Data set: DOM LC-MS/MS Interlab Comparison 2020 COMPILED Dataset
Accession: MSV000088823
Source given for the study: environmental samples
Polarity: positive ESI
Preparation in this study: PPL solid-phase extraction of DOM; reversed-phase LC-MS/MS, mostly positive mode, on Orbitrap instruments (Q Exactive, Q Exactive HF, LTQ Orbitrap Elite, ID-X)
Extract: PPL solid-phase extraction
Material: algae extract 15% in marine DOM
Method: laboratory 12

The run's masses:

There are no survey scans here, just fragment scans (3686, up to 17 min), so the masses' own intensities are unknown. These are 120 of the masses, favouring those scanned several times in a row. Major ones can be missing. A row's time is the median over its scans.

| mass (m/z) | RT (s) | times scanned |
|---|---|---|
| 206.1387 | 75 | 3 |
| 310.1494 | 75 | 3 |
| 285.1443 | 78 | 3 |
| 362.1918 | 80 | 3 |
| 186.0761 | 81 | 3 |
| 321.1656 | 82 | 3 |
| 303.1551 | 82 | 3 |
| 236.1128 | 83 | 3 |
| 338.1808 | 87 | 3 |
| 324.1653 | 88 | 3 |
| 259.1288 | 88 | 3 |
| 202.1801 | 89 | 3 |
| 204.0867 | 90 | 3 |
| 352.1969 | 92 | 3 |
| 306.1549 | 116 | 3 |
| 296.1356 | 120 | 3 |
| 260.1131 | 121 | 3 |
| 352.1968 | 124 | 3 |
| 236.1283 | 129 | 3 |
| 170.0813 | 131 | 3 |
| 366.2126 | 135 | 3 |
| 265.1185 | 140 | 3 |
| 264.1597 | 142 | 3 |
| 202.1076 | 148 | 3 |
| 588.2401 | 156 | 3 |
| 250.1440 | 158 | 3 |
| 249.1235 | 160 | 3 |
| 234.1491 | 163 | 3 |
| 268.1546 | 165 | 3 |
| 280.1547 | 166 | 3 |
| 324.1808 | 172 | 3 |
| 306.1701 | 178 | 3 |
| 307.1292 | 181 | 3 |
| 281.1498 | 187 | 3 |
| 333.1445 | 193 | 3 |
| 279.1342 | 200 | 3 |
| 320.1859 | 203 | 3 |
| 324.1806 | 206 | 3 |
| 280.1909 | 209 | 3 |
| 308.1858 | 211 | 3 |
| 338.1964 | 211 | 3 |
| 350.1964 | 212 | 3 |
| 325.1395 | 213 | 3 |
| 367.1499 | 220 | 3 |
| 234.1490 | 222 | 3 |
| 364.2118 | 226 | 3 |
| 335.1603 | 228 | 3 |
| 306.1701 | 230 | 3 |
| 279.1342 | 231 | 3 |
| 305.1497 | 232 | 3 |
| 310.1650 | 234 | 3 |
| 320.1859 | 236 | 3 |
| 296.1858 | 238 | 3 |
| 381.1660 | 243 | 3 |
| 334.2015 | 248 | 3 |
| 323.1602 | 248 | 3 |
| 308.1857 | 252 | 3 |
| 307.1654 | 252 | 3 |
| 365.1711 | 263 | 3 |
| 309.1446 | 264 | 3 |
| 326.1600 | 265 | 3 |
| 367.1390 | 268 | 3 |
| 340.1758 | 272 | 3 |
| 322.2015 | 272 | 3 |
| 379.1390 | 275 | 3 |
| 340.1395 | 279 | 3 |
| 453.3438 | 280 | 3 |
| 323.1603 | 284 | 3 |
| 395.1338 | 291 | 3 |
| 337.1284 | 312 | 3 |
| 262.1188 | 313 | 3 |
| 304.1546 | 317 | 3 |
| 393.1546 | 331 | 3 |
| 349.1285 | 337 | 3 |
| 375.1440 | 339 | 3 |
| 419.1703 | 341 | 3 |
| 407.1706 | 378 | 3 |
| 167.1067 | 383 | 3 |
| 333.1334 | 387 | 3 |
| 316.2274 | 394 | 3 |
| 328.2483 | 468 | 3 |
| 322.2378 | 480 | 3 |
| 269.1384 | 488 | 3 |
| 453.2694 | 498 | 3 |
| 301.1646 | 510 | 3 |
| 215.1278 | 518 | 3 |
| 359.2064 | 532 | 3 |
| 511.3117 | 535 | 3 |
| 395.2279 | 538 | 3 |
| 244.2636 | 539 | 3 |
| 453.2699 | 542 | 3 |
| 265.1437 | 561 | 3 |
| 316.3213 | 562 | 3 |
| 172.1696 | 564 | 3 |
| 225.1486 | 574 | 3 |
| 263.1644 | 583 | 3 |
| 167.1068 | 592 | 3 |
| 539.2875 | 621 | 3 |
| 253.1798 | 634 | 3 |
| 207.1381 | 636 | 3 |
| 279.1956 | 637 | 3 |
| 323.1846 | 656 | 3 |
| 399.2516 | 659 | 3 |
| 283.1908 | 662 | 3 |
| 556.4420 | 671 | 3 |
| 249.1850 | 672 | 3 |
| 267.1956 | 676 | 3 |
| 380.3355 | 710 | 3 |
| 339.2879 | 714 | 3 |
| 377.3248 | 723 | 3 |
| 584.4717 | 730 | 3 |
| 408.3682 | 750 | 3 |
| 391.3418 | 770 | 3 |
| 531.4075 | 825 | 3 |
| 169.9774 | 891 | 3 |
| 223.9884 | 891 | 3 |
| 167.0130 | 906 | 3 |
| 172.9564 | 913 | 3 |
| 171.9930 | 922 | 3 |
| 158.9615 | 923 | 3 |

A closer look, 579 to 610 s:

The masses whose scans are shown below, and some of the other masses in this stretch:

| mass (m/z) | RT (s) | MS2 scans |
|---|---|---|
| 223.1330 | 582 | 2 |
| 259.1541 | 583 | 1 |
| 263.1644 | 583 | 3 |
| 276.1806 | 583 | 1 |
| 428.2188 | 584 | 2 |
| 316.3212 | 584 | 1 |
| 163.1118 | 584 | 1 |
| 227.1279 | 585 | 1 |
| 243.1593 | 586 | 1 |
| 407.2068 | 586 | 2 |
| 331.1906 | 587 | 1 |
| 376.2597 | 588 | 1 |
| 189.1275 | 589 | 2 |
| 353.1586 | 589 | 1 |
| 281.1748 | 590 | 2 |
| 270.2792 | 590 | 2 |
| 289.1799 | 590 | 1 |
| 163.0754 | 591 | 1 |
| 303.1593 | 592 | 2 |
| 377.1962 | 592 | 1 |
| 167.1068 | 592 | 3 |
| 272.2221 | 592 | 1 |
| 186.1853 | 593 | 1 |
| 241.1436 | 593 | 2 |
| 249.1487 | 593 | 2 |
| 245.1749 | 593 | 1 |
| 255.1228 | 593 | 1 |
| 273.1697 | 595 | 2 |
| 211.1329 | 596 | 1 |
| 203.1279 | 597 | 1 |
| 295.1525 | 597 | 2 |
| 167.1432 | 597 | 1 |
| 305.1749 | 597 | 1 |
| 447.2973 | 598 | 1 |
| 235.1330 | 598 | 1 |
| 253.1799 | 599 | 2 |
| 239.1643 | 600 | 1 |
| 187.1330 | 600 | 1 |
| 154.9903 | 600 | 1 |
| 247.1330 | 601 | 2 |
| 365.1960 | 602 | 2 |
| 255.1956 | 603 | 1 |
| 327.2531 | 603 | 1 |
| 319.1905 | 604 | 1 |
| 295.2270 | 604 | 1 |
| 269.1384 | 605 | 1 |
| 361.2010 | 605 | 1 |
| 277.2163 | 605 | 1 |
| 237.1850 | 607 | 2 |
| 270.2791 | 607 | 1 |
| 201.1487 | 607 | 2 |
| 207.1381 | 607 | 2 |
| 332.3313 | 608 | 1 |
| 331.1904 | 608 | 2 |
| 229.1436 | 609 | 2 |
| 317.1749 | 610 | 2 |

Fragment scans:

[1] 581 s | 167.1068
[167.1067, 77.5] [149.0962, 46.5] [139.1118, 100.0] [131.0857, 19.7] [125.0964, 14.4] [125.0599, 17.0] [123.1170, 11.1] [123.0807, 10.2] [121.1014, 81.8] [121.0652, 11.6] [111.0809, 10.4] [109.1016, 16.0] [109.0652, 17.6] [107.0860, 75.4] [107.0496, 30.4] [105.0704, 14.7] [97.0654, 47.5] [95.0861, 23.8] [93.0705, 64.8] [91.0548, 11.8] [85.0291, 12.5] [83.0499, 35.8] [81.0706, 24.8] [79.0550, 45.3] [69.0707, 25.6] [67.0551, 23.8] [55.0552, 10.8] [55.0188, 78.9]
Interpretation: Composition C10H15O2+; not identified further. (p = 1.00).
Annotated peaks:
167.1067 C10H15O2+ (precursor)
149.0962 C10H13O+ loss of H2O
139.1118 C9H15O+ loss of CO
131.0857 C10H11+ loss of 2 H2O
125.0964 C8H13O+ loss of C2H2O
125.0599 C7H9O2+ loss of C3H6
123.1170 C9H15+ loss of CO2
121.0652 C8H9O+ loss of C2H6O
111.0809 C7H11O+ loss of C3H4O
109.1016 C8H13+ loss of C2H2O2
109.0652 C7H9O+ loss of C3H6O
107.0860 C8H11+ loss of C2H4O2
107.0496 C7H7O+ loss of C3H8O
105.0704 C8H9+ loss of C2H6O2
97.0654 C6H9O+ loss of C4H6O
95.0861 C7H11+ loss of C3H4O2
93.0705 C7H9+ loss of C3H6O2
91.0548 C7H7+ loss of C3H8O2
85.0291 C4H5O2+ loss of C6H10
83.0499 C5H7O+ loss of C5H8O
81.0706 C6H9+ loss of C4H6O2
79.0550 C6H7+ loss of C4H8O2
69.0707 C5H9+ loss of C5H6O2
67.0551 C5H7+ loss of C5H8O2
55.0552 C4H7+ loss of C6H8O2
55.0188 C3H3O+ loss of C7H12O

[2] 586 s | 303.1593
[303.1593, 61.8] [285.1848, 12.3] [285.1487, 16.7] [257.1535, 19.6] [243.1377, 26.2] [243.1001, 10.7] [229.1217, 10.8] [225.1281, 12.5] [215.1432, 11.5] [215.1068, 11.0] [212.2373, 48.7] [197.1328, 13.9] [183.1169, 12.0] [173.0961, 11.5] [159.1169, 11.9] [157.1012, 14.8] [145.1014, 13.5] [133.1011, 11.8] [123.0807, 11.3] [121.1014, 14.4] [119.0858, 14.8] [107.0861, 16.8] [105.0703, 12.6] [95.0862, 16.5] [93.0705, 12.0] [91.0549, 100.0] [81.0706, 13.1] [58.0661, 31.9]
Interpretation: Composition C18H23O4+; not identified further. (p = 1.00).
Annotated peaks:
303.1593 C18H23O4+ (precursor)
285.1487 C18H21O3+ loss of H2O
257.1535 C17H21O2+ loss of CH2O2
225.1281 C16H17O+ loss of C2H6O3
215.1432 C15H19O+ loss of C3H4O3
215.1068 C14H15O2+ loss of C4H8O2
197.1328 C15H17+ loss of C3H6O4
183.1169 C14H15+ loss of C4H8O4
173.0961 C12H13O+ loss of C6H10O3
159.1169 C12H15+ loss of C6H8O4
157.1012 C12H13+ loss of C6H10O4
145.1014 C11H13+ loss of C7H10O4
119.0858 C9H11+ loss of C9H12O4
107.0861 C8H11+ loss of C10H12O4
105.0703 C8H9+ loss of C10H14O4
95.0862 C7H11+
93.0705 C7H9+
91.0549 C7H7+
81.0706 C6H9+

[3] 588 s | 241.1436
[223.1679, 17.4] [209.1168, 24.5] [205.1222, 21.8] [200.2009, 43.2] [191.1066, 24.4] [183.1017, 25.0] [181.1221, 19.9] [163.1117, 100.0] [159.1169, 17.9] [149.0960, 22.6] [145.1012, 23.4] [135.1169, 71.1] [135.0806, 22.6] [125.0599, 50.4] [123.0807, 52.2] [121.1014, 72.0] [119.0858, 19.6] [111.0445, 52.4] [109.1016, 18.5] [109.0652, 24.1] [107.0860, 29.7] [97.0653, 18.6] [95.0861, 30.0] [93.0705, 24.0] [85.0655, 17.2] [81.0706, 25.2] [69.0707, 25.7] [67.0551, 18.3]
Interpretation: Composition C13H21O4+; not identified further. (p = 1.00).
Annotated peaks:
205.1222 C13H17O2+ loss of 2 H2O
191.1066 C12H15O2+
183.1017 C10H15O3+ loss of C3H6O
181.1221 C11H17O2+ loss of C2H4O2
163.1117 C11H15O+ loss of C2H6O3
159.1169 C12H15+
149.0960 C10H13O+ loss of C3H8O3
145.1012 C11H13+
135.1169 C10H15+ loss of C3H6O4
135.0806 C9H11O+ loss of C4H10O3
125.0599 C7H9O2+ loss of C6H12O2
119.0858 C9H11+ loss of C4H10O4
111.0445 C6H7O2+ loss of C7H14O2
109.1016 C8H13+ loss of C5H8O4
109.0652 C7H9O+ loss of C6H12O3
107.0860 C8H11+ loss of C5H10O4
97.0653 C6H9O+ loss of C7H12O3
95.0861 C7H11+ loss of C6H10O4
93.0705 C7H9+ loss of C6H12O4
85.0655 C5H9O+ loss of C8H12O3
81.0706 C6H9+ loss of C7H12O4
69.0707 C5H9+ loss of C8H12O4
67.0551 C5H7+ loss of C8H14O4

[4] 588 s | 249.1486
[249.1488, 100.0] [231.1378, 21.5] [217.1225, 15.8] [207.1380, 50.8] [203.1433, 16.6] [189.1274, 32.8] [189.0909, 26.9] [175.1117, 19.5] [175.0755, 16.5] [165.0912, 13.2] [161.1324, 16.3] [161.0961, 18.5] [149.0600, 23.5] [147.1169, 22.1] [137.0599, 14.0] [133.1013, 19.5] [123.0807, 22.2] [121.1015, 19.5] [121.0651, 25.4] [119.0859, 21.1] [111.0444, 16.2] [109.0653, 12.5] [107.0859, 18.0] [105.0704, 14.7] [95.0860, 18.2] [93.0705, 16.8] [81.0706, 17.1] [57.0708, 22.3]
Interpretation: Composition C15H21O3+; not identified further. (p = 1.00).
Annotated peaks:
249.1488 C15H21O3+ (precursor)
231.1378 C15H19O2+ loss of H2O
217.1225 C14H17O2+ loss of CH4O
207.1380 C13H19O2+ loss of C2H2O
203.1433 C14H19O+ loss of CH2O2
189.1274 C13H17O+ loss of C2H4O2
189.0909 C12H13O2+ loss of C3H8O
175.1117 C12H15O+ loss of C3H6O2
175.0755 C11H11O2+ loss of C4H10O
165.0912 C10H13O2+ loss of C5H8O
161.1324 C12H17+ loss of C3H4O3
161.0961 C11H13O+ loss of C4H8O2
149.0600 C9H9O2+ loss of C6H12O
147.1169 C11H15+ loss of C4H6O3
137.0599 C8H9O2+ loss of C7H12O
121.0651 C8H9O+ loss of C7H12O2
119.0859 C9H11+ loss of C6H10O3
111.0444 C6H7O2+ loss of C9H14O
109.0653 C7H9O+ loss of C8H12O2
107.0859 C8H11+ loss of C7H10O3
105.0704 C8H9+ loss of C7H12O3
95.0860 C7H11+ loss of C8H10O3
93.0705 C7H9+ loss of C8H12O3
81.0706 C6H9+ loss of C9H12O3
57.0708 C4H9+ loss of C11H12O3

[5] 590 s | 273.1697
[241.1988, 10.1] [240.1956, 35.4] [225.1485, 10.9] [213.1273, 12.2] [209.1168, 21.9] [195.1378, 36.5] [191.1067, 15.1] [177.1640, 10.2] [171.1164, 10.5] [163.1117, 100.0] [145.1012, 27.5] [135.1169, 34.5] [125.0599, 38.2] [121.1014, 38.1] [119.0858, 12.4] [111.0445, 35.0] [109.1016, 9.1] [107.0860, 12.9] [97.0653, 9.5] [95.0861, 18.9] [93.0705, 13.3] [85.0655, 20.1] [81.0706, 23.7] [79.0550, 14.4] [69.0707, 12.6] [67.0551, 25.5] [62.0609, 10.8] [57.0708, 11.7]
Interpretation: C14H25O5+; most likely C14H24O5 as [M+H]+. No structure assigned. (p = 0.93).
Annotated peaks:
225.1485 C13H21O3+ loss of CH4O2
195.1378 C12H19O2+ loss of C2H6O3
191.1067 C12H15O2+
177.1640 C13H21+ loss of CH4O5
171.1164 C13H15+
163.1117 C11H15O+
145.1012 C11H13+
135.1169 C10H15+ loss of C4H10O5
125.0599 C7H9O2+ loss of C7H16O3
119.0858 C9H11+
111.0445 C6H7O2+ loss of C8H18O3
109.1016 C8H13+ loss of C6H12O5
107.0860 C8H11+ loss of C6H14O5
97.0653 C6H9O+ loss of C8H16O4
95.0861 C7H11+ loss of C7H14O5
93.0705 C7H9+ loss of C7H16O5
85.0655 C5H9O+ loss of C9H16O4
81.0706 C6H9+ loss of C8H16O5
79.0550 C6H7+ loss of C8H18O5
69.0707 C5H9+
67.0551 C5H7+
57.0708 C4H9+

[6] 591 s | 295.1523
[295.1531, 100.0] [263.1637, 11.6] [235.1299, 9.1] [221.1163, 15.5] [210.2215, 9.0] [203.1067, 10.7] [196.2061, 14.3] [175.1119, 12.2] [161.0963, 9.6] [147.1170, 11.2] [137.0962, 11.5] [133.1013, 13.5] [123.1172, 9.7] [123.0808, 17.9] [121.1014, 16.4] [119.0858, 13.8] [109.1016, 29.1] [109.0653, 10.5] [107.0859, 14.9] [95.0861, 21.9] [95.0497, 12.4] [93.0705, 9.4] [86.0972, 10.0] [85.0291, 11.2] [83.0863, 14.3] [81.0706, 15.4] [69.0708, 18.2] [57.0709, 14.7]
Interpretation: Comes out with scan 5, and together they fit one molecule, C14H24O5, as [M+H]+ there and [M+Na]+ here. Going by this scan only: Low-mass fragments fit 147.1170 C11H15+, 123.1172 C9H15+, 119.0858 C9H11+, 109.1016 C8H13+, 109.0653 C7H9O+, 107.0859 C8H11+, 95.0861 C7H11+, 95.0497 C6H7O+, 93.0705 C7H9+, 86.0972 C5H12N+, 85.0291 C4H5O2+, 83.0863 C6H11+, 81.0706 C6H9+, 69.0708 C5H9+. Formula: undetermined. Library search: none.

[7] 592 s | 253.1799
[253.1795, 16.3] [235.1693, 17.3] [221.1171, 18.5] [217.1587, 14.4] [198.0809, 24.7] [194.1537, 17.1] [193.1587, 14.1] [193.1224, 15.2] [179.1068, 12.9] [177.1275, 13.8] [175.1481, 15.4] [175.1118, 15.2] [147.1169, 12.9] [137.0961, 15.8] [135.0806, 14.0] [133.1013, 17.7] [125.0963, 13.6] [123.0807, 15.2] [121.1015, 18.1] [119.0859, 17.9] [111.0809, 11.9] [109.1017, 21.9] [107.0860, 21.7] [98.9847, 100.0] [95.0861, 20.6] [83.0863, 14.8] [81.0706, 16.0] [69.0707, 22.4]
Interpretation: Composition C15H25O3+; not identified further. (p = 1.00).
Annotated peaks:
253.1795 C15H25O3+ (precursor)
235.1693 C15H23O2+ loss of H2O
217.1587 C15H21O+ loss of 2 H2O
193.1587 C13H21O+ loss of C2H4O2
193.1224 C12H17O2+ loss of C3H8O
179.1068 C11H15O2+ loss of C4H10O
177.1275 C12H17O+ loss of C3H8O2
175.1481 C13H19+ loss of C2H6O3
175.1118 C12H15O+
147.1169 C11H15+ loss of C4H10O3
137.0961 C9H13O+ loss of C6H12O2
135.0806 C9H11O+ loss of C6H14O2
125.0963 C8H13O+ loss of C7H12O2
119.0859 C9H11+ loss of C6H14O3
111.0809 C7H11O+ loss of C8H14O2
109.1017 C8H13+ loss of C7H12O3
107.0860 C8H11+ loss of C7H14O3
95.0861 C7H11+ loss of C8H14O3
83.0863 C6H11+ loss of C9H14O3
81.0706 C6H9+ loss of C9H16O3
69.0707 C5H9+ loss of C10H16O3

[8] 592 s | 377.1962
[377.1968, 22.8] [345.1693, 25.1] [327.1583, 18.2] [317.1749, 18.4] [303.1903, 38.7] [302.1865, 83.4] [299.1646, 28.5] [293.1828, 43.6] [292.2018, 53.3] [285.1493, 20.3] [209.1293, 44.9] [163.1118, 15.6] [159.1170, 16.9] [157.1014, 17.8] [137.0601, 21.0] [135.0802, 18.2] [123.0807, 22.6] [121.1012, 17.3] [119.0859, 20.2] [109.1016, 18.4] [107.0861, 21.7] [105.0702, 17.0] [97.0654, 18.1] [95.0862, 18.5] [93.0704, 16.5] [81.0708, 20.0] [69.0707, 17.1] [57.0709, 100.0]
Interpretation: C21H29O6+; most likely C21H28O6 as [M+H]+. No structure assigned. (p = 0.93).
Annotated peaks:
377.1968 C21H29O6+ (precursor)
345.1693 C20H25O5+ loss of CH4O
317.1749 C19H25O4+ loss of C2H4O2
299.1646 C19H23O3+ loss of C2H6O3
285.1493 C18H21O3+ loss of C3H8O3
163.1118 C11H15O+
159.1170 C12H15+
157.1014 C12H13+
137.0601 C8H9O2+
135.0802 C9H11O+
119.0859 C9H11+
109.1016 C8H13+
107.0861 C8H11+
105.0702 C8H9+
97.0654 C6H9O+
95.0862 C7H11+
93.0704 C7H9+
81.0708 C6H9+
69.0707 C5H9+
57.0709 C4H9+

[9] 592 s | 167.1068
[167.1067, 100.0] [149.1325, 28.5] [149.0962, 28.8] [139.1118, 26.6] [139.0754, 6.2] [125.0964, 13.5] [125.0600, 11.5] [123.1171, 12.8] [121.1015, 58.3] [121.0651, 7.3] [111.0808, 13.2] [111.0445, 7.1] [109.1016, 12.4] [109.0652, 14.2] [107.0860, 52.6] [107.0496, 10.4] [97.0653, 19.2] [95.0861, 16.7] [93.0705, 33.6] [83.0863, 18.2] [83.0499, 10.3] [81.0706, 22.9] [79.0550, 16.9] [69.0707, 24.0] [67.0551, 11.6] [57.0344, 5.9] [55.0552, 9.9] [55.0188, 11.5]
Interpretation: Composition C10H15O2+; not identified further. (p = 1.00).
Annotated peaks:
167.1067 C10H15O2+ (precursor)
149.0962 C10H13O+ loss of H2O
139.1118 C9H15O+ loss of CO
139.0754 C8H11O2+ loss of C2H4
125.0964 C8H13O+ loss of C2H2O
125.0600 C7H9O2+ loss of C3H6
123.1171 C9H15+ loss of CO2
121.0651 C8H9O+ loss of C2H6O
111.0808 C7H11O+ loss of C3H4O
111.0445 C6H7O2+ loss of C4H8
109.1016 C8H13+ loss of C2H2O2
109.0652 C7H9O+ loss of C3H6O
107.0860 C8H11+ loss of C2H4O2
107.0496 C7H7O+ loss of C3H8O
97.0653 C6H9O+ loss of C4H6O
95.0861 C7H11+ loss of C3H4O2
93.0705 C7H9+ loss of C3H6O2
83.0863 C6H11+ loss of C4H4O2
83.0499 C5H7O+ loss of C5H8O
81.0706 C6H9+ loss of C4H6O2
79.0550 C6H7+ loss of C4H8O2
69.0707 C5H9+ loss of C5H6O2
67.0551 C5H7+ loss of C5H8O2
57.0344 C3H5O+ loss of C7H10O
55.0552 C4H7+ loss of C6H8O2
55.0188 C3H3O+ loss of C7H12O

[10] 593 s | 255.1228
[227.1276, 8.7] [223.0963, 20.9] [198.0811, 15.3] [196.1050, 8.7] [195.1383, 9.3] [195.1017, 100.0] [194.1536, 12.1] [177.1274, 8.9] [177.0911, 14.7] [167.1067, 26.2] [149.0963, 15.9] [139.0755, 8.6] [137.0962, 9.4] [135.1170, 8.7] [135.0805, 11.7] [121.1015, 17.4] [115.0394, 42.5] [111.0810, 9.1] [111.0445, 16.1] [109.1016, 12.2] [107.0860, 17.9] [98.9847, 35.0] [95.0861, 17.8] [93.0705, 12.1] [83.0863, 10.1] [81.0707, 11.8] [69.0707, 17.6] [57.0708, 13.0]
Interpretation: C13H19O5+; most likely C13H18O5 as [M+H]+. No structure assigned. (p = 0.86).
Annotated peaks:
227.1276 C12H19O4+ loss of CO
223.0963 C12H15O4+ loss of CH4O
195.1017 C11H15O3+ loss of C2H4O2
177.1274 C12H17O+ loss of CH2O4
177.0911 C11H13O2+ loss of C2H6O3
167.1067 C10H15O2+ loss of C3H4O3
149.0963 C10H13O+ loss of C3H6O4
139.0755 C8H11O2+ loss of C5H8O3
137.0962 C9H13O+ loss of C4H6O4
135.1170 C10H15+ loss of C3H4O5
135.0805 C9H11O+ loss of C4H8O4
115.0394 C5H7O3+ loss of C8H12O2
111.0810 C7H11O+ loss of C6H8O4
111.0445 C6H7O2+ loss of C7H12O3
109.1016 C8H13+ loss of C5H6O5
107.0860 C8H11+ loss of C5H8O5
95.0861 C7H11+ loss of C6H8O5
93.0705 C7H9+ loss of C6H10O5
83.0863 C6H11+ loss of C7H8O5
81.0707 C6H9+ loss of C7H10O5
69.0707 C5H9+ loss of C8H10O5
57.0708 C4H9+ loss of C9H10O5

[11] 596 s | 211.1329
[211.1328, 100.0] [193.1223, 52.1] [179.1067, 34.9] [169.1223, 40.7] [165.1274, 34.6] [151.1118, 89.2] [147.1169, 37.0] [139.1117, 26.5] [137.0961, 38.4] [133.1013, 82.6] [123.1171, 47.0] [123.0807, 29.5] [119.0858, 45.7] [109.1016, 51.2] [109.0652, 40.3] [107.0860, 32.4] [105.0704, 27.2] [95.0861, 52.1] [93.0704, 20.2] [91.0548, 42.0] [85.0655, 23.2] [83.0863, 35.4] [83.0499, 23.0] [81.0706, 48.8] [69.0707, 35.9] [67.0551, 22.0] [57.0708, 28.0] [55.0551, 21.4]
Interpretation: C12H19O3+; most likely C12H18O3 as [M+H]+. No structure assigned. (p = 0.91).
Annotated peaks:
211.1328 C12H19O3+ (precursor)
193.1223 C12H17O2+ loss of H2O
179.1067 C11H15O2+ loss of CH4O
169.1223 C10H17O2+ loss of C2H2O
165.1274 C11H17O+ loss of CH2O2
151.1118 C10H15O+ loss of C2H4O2
147.1169 C11H15+ loss of CH2O2 + H2O
139.1117 C9H15O+ loss of C3H4O2
137.0961 C9H13O+ loss of C3H6O2
123.1171 C9H15+ loss of C3H4O3
119.0858 C9H11+ loss of C3H8O3
109.1016 C8H13+ loss of C4H6O3
109.0652 C7H9O+ loss of C5H10O2
107.0860 C8H11+ loss of C4H8O3
105.0704 C8H9+ loss of C4H10O3
95.0861 C7H11+ loss of C5H8O3
93.0704 C7H9+ loss of C5H10O3
91.0548 C7H7+ loss of C5H12O3
85.0655 C5H9O+ loss of C7H10O2
83.0863 C6H11+ loss of C6H8O3
83.0499 C5H7O+ loss of C7H12O2
81.0706 C6H9+ loss of C6H10O3
69.0707 C5H9+ loss of C7H10O3
67.0551 C5H7+ loss of C7H12O3
57.0708 C4H9+ loss of C8H10O3
55.0551 C4H7+ loss of C8H12O3
Ranked candidates for C12H18O3 [M+H]+:
Jasmonic acid, CCC=CCC1C(=O)CCC1CC(=O)O (0.31)
none of these (0.69)

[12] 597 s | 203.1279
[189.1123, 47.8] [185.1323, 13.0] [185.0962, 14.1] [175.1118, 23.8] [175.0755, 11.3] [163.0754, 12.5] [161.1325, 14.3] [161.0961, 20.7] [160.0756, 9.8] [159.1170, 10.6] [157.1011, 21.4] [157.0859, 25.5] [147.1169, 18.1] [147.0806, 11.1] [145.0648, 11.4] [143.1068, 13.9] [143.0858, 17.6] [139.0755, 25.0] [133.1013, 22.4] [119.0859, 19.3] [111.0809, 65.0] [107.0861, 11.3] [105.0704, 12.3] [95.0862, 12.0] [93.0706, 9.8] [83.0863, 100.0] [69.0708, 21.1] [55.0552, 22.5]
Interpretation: Tentative composition C10H19O4+. May be an in-source fragment. (p = 0.84).
Annotated peaks:
189.1123 C9H17O4+ loss of CH2
157.0859 C8H13O3+ loss of C2H6O
143.1068 C8H15O2+ loss of C2H4O2
139.0755 C8H11O2+
119.0859 C9H11+
111.0809 C7H11O+ loss of C3H8O3
107.0861 C8H11+
105.0704 C8H9+
95.0862 C7H11+ loss of C3H8O4
93.0706 C7H9+
83.0863 C6H11+ loss of C4H8O4
69.0708 C5H9+ loss of C5H10O4
55.0552 C4H7+ loss of C6H12O4

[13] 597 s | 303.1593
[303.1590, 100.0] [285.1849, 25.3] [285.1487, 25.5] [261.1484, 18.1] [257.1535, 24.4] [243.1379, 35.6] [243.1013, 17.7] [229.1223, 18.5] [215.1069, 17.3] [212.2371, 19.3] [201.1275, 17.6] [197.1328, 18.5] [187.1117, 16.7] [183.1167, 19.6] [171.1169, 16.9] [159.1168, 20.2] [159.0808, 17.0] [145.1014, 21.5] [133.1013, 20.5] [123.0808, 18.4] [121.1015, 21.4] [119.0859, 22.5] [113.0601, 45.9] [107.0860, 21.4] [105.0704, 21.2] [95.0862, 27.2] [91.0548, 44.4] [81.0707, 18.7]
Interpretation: Composition C18H23O4+; not identified further. (p = 0.99).
Annotated peaks:
303.1590 C18H23O4+ (precursor)
285.1487 C18H21O3+ loss of H2O
261.1484 C16H21O3+ loss of C2H2O
257.1535 C17H21O2+ loss of CH2O2
243.1379 C16H19O2+ loss of C2H4O2
229.1223 C15H17O2+ loss of C3H6O2
215.1069 C14H15O2+ loss of C4H8O2
201.1275 C14H17O+ loss of C4H6O3
197.1328 C15H17+ loss of C3H6O4
187.1117 C13H15O+ loss of C5H8O3
183.1167 C14H15+ loss of C4H8O4
171.1169 C13H15+ loss of C5H8O4
159.1168 C12H15+ loss of C6H8O4
159.0808 C11H11O+ loss of C7H12O3
145.1014 C11H13+ loss of C7H10O4
119.0859 C9H11+ loss of C9H12O4
113.0601 C6H9O2+ loss of C12H14O2
107.0860 C8H11+ loss of C10H12O4
105.0704 C8H9+ loss of C10H14O4
95.0862 C7H11+
91.0548 C7H7+
81.0707 C6H9+

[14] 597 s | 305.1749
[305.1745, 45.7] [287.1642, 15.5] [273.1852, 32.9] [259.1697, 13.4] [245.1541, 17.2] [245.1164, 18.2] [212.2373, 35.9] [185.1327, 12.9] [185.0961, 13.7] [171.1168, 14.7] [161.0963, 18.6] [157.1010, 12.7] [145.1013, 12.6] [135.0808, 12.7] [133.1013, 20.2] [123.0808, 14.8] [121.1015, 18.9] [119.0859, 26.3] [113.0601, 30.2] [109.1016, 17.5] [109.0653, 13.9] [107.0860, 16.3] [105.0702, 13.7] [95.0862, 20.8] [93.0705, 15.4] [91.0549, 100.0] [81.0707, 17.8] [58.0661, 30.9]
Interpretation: Composition C18H25O4+; not identified further. (p = 0.99).
Annotated peaks:
305.1745 C18H25O4+ (precursor)
287.1642 C18H23O3+ loss of H2O
259.1697 C17H23O2+ loss of CH2O2
245.1541 C16H21O2+ loss of C2H4O2
185.1327 C14H17+ loss of C4H8O4
185.0961 C13H13O+ loss of C5H12O3
171.1168 C13H15+ loss of C5H10O4
161.0963 C11H13O+ loss of C7H12O3
157.1010 C12H13+ loss of C6H12O4
145.1013 C11H13+ loss of C7H12O4
135.0808 C9H11O+ loss of C9H14O3
119.0859 C9H11+ loss of C9H14O4
113.0601 C6H9O2+ loss of C12H16O2
109.1016 C8H13+ loss of C10H12O4
109.0653 C7H9O+ loss of C11H16O3
107.0860 C8H11+ loss of C10H14O4
105.0702 C8H9+
95.0862 C7H11+
93.0705 C7H9+
91.0549 C7H7+
81.0707 C6H9+

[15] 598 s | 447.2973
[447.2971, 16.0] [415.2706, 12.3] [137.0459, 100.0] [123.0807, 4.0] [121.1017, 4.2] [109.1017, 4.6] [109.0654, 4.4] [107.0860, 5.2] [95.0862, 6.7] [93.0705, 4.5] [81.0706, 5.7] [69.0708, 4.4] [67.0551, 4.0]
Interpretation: Low-mass fragments fit 137.0459 C5H5N4O+, 107.0860 C8H11+, 95.0862 C7H11+, 81.0706 C6H9+. Tentative formulas, best first: C24H39N4O4+, score 0.11. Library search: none.

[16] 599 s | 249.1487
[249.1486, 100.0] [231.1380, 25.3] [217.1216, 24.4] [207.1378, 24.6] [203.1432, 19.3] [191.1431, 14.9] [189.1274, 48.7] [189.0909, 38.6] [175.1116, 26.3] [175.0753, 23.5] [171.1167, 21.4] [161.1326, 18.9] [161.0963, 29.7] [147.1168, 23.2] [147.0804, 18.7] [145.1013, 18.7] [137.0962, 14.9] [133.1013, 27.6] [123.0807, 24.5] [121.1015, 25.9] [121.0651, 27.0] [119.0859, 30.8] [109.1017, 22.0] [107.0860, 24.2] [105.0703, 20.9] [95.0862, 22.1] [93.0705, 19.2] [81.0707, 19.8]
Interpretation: Composition C15H21O3+; not identified further. (p = 1.00).
Annotated peaks:
249.1486 C15H21O3+ (precursor)
231.1380 C15H19O2+ loss of H2O
207.1378 C13H19O2+ loss of C2H2O
203.1432 C14H19O+ loss of CH2O2
191.1431 C13H19O+ loss of C2H2O2
189.1274 C13H17O+ loss of C2H4O2
189.0909 C12H13O2+ loss of C3H8O
175.1116 C12H15O+ loss of C3H6O2
175.0753 C11H11O2+ loss of C4H10O
171.1167 C13H15+ loss of C2H6O3
161.1326 C12H17+ loss of C3H4O3
161.0963 C11H13O+ loss of C4H8O2
147.1168 C11H15+ loss of C4H6O3
147.0804 C10H11O+ loss of C5H10O2
145.1013 C11H13+ loss of C4H8O3
137.0962 C9H13O+ loss of C6H8O2
121.0651 C8H9O+ loss of C7H12O2
119.0859 C9H11+ loss of C6H10O3
109.1017 C8H13+ loss of C7H8O3
107.0860 C8H11+ loss of C7H10O3
105.0703 C8H9+ loss of C7H12O3
95.0862 C7H11+ loss of C8H10O3
93.0705 C7H9+ loss of C8H12O3
81.0707 C6H9+ loss of C9H12O3

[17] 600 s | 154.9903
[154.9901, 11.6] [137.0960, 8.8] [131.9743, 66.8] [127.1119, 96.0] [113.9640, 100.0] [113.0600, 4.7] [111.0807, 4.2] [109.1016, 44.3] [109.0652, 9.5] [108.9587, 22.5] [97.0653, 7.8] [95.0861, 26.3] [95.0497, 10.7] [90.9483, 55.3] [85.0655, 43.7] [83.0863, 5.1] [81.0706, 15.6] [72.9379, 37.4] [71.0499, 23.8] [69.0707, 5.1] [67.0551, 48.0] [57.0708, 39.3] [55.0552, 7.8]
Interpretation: Probably not a sample metabolite as such: iron adduct ion, FeC4H7N2O+. A better scan would help confirm this. (p = 0.94)

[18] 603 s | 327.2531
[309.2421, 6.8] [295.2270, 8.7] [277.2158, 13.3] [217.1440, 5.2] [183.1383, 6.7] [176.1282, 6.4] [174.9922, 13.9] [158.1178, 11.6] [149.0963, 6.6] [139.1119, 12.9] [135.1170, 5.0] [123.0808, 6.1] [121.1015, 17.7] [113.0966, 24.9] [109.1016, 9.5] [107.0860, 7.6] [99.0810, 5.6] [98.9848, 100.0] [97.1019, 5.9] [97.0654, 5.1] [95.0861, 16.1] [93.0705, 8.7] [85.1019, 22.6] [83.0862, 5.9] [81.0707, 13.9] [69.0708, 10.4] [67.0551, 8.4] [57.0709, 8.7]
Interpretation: C19H35O4+; most likely C19H34O4 as [M+H]+. No structure assigned.

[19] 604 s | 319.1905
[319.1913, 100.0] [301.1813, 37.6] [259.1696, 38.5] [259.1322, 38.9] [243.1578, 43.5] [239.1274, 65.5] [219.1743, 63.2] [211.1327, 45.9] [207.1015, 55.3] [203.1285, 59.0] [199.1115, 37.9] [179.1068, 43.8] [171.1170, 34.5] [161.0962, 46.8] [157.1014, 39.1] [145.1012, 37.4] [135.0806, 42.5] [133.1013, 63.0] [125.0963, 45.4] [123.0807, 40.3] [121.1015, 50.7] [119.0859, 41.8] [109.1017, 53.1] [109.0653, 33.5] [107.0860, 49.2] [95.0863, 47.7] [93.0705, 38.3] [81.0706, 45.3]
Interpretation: Composition C19H27O4+; not identified further. (p = 1.00).
Annotated peaks:
319.1913 C19H27O4+ (precursor)
301.1813 C19H25O3+ loss of H2O
259.1696 C17H23O2+ loss of C2H4O2
219.1743 C15H23O+ loss of C4H4O3
211.1327 C12H19O3+ loss of C7H8O
207.1015 C12H15O3+ loss of C7H12O
203.1285 C10H19O4+ loss of C9H8
199.1115 C14H15O+ loss of C5H12O3
179.1068 C11H15O2+ loss of C8H12O2
171.1170 C13H15+ loss of C6H12O4
161.0962 C11H13O+ loss of C8H14O3
157.1014 C12H13+ loss of C7H14O4
145.1012 C11H13+ loss of C8H14O4
135.0806 C9H11O+ loss of C10H16O3
125.0963 C8H13O+ loss of C11H14O3
119.0859 C9H11+
109.1017 C8H13+
109.0653 C7H9O+
107.0860 C8H11+
95.0863 C7H11+
93.0705 C7H9+
81.0706 C6H9+

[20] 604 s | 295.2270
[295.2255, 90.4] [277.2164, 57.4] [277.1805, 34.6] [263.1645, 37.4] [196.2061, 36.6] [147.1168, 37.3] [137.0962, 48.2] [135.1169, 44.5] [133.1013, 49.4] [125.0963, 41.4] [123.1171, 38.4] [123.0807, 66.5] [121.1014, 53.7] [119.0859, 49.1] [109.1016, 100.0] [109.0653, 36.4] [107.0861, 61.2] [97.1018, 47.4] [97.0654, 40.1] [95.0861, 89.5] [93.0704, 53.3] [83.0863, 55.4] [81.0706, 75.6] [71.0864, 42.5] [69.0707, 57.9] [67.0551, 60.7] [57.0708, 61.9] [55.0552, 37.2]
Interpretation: Tentative: FA 18:3;O (C18H30O3, [M+H]+). (fatty acid).
Annotated peaks:
295.2255 C18H31O3+ (precursor)
277.2164 C18H29O2+ loss of H2O
147.1168 C11H15+ loss of C7H16O3
137.0962 C9H13O+ loss of C9H18O2
135.1169 C10H15+ loss of C8H16O3
125.0963 C8H13O+ loss of C10H18O2
123.1171 C9H15+ loss of C9H16O3
119.0859 C9H11+ loss of C9H20O3
109.1016 C8H13+ loss of C10H18O3
107.0861 C8H11+ loss of C10H20O3
97.1018 C7H13+ loss of C11H18O3
97.0654 C6H9O+ loss of C12H22O2
95.0861 C7H11+
93.0704 C7H9+
83.0863 C6H11+
81.0706 C6H9+
71.0864 C5H11+
69.0707 C5H9+
67.0551 C5H7+
57.0708 C4H9+
55.0552 C4H7+

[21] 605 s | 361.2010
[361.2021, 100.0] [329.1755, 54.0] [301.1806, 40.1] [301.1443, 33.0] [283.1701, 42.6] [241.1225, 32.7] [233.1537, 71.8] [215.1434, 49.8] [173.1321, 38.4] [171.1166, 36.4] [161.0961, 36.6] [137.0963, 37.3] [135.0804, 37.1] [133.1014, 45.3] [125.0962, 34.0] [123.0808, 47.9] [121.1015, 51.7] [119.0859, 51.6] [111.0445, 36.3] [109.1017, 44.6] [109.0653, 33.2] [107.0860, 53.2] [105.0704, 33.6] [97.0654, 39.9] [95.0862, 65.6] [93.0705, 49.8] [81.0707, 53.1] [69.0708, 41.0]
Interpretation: Composition C21H29O5+; not identified further. (p = 0.99).
Annotated peaks:
361.2021 C21H29O5+ (precursor)
329.1755 C20H25O4+ loss of CH4O
301.1806 C19H25O3+ loss of C2H4O2
301.1443 C18H21O4+ loss of C3H8O
283.1701 C19H23O2+ loss of C2H6O3
241.1225 C16H17O2+ loss of C5H12O3
233.1537 C15H21O2+ loss of C6H8O3
215.1434 C15H19O+ loss of C6H10O4
173.1321 C13H17+ loss of C8H12O5
171.1166 C13H15+ loss of C8H14O5
161.0961 C11H13O+
137.0963 C9H13O+
135.0804 C9H11O+
125.0962 C8H13O+
119.0859 C9H11+
111.0445 C6H7O2+
109.1017 C8H13+
109.0653 C7H9O+
107.0860 C8H11+
105.0704 C8H9+
97.0654 C6H9O+
95.0862 C7H11+
93.0705 C7H9+
81.0707 C6H9+
69.0708 C5H9+

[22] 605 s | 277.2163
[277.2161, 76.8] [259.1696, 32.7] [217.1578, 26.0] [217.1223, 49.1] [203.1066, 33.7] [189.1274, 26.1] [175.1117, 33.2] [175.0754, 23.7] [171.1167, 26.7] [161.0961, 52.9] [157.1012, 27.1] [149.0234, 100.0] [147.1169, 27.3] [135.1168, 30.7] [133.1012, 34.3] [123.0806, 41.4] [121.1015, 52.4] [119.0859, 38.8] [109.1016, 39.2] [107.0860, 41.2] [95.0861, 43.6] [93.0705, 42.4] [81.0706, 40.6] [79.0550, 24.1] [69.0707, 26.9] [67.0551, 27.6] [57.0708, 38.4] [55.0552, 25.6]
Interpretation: Composition C18H29O2+; not identified further. (p = 0.99).
Annotated peaks:
277.2161 C18H29O2+ (precursor)
189.1274 C13H17O+ loss of C5H12O
175.1117 C12H15O+ loss of C6H14O
161.0961 C11H13O+ loss of C7H16O
147.1169 C11H15+ loss of C7H14O2
135.1168 C10H15+ loss of C8H14O2
119.0859 C9H11+ loss of C9H18O2
109.1016 C8H13+ loss of C10H16O2
107.0860 C8H11+ loss of C10H18O2
95.0861 C7H11+ loss of C11H18O2
93.0705 C7H9+ loss of C11H20O2
81.0706 C6H9+ loss of C12H20O2
79.0550 C6H7+ loss of C12H22O2
69.0707 C5H9+
67.0551 C5H7+
57.0708 C4H9+
55.0552 C4H7+

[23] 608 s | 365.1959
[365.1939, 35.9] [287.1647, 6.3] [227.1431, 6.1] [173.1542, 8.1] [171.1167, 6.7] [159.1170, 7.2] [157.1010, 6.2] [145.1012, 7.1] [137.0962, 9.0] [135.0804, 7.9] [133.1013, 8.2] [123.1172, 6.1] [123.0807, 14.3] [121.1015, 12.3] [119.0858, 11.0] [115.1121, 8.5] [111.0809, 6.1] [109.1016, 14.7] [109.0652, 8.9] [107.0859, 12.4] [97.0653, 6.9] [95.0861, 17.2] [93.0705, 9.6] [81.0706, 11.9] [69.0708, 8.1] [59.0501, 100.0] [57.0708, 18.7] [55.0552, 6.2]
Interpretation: C20H29O6+; most likely C20H28O6 as [M+H]+. No structure assigned. (p = 0.88).
Annotated peaks:
365.1939 C20H29O6+ (precursor)
287.1647 C18H23O3+ loss of C2H6O3
227.1431 C16H19O+ loss of C4H10O5
173.1542 C10H21O2+ loss of C10H8O4
171.1167 C13H15+ loss of C7H14O6
159.1170 C12H15+
157.1010 C12H13+
145.1012 C11H13+
137.0962 C9H13O+
135.0804 C9H11O+
123.1172 C9H15+
119.0858 C9H11+
115.1121 C7H15O+
111.0809 C7H11O+
109.1016 C8H13+
109.0652 C7H9O+
107.0859 C8H11+
97.0653 C6H9O+
95.0861 C7H11+
93.0705 C7H9+
81.0706 C6H9+
69.0708 C5H9+
59.0501 C3H7O+
57.0708 C4H9+
55.0552 C4H7+

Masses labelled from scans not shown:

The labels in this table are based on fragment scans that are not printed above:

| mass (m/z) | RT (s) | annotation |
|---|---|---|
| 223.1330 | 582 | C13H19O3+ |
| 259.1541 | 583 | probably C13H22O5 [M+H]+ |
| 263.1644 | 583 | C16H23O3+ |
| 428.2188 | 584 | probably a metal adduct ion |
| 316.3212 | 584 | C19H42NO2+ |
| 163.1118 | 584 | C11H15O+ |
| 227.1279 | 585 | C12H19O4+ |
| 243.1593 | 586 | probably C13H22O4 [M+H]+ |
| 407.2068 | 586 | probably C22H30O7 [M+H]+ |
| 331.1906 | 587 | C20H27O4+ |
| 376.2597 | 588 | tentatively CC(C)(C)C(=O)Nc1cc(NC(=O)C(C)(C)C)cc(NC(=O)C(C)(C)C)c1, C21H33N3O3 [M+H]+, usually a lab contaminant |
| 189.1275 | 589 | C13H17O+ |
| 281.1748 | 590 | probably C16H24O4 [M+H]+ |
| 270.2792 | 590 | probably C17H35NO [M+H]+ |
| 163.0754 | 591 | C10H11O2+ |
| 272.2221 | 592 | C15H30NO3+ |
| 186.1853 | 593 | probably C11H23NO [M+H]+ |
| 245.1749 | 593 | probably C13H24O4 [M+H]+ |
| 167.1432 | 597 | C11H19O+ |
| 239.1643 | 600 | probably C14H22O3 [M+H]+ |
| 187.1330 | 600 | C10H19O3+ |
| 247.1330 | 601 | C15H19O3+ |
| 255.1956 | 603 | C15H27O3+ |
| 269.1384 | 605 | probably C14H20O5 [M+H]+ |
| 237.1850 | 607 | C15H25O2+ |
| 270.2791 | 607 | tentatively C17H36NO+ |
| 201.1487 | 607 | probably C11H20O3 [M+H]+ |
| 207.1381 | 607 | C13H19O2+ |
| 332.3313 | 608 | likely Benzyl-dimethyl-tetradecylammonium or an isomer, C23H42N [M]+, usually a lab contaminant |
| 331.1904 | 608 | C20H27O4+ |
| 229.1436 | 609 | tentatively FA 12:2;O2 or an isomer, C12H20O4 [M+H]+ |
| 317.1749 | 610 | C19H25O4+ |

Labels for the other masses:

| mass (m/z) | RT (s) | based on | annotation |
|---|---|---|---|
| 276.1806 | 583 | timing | probably [M+NH4]+ of the molecule that gives 259.1541 (C13H22O5) |
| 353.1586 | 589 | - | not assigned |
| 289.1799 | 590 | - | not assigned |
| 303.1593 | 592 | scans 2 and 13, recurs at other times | C18H23O4+ (perhaps background, or a peak's tail) |
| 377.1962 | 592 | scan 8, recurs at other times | probably C21H28O6 [M+H]+ (perhaps background, or a peak's tail) |
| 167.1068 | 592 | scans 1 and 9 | C10H15O2+ |
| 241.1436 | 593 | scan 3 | C13H21O4+ |
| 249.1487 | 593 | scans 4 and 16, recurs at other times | C15H21O3+ (perhaps background, or a peak's tail) |
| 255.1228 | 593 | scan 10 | probably C13H18O5 [M+H]+ |
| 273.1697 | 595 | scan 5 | probably C14H24O5 [M+H]+ |
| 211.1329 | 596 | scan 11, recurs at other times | probably C12H18O3 [M+H]+ (perhaps background, or a peak's tail) |
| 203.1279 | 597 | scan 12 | tentatively C10H19O4+ |
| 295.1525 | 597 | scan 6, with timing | probably [M+Na]+ of the molecule that gives 273.1697 (C14H24O5) |
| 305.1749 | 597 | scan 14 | C18H25O4+ |
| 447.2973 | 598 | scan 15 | not assigned |
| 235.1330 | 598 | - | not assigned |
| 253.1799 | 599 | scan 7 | C15H25O3+ |
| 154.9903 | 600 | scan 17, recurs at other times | probably an iron adduct ion (perhaps background, or a peak's tail) |
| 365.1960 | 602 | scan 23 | probably C20H28O6 [M+H]+ |
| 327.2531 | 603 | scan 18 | probably C19H34O4 [M+H]+ |
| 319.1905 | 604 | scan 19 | C19H27O4+ |
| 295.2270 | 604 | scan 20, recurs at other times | tentatively FA 18:3;O or an isomer, C18H30O3 [M+H]+ (perhaps background, or a peak's tail) |
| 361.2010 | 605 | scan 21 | C21H29O5+ |
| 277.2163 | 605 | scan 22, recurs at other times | C18H29O2+ (perhaps background, or a peak's tail) |

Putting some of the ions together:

- At 583 s, 2 masses probably come from one molecule, C13H22O5: 259.1541 [M+H]+ and 276.1806 [M+NH4]+.
- At 595 s, 2 masses probably come from one molecule, C14H24O5: 273.1697 [M+H]+ and 295.1525 [M+Na]+.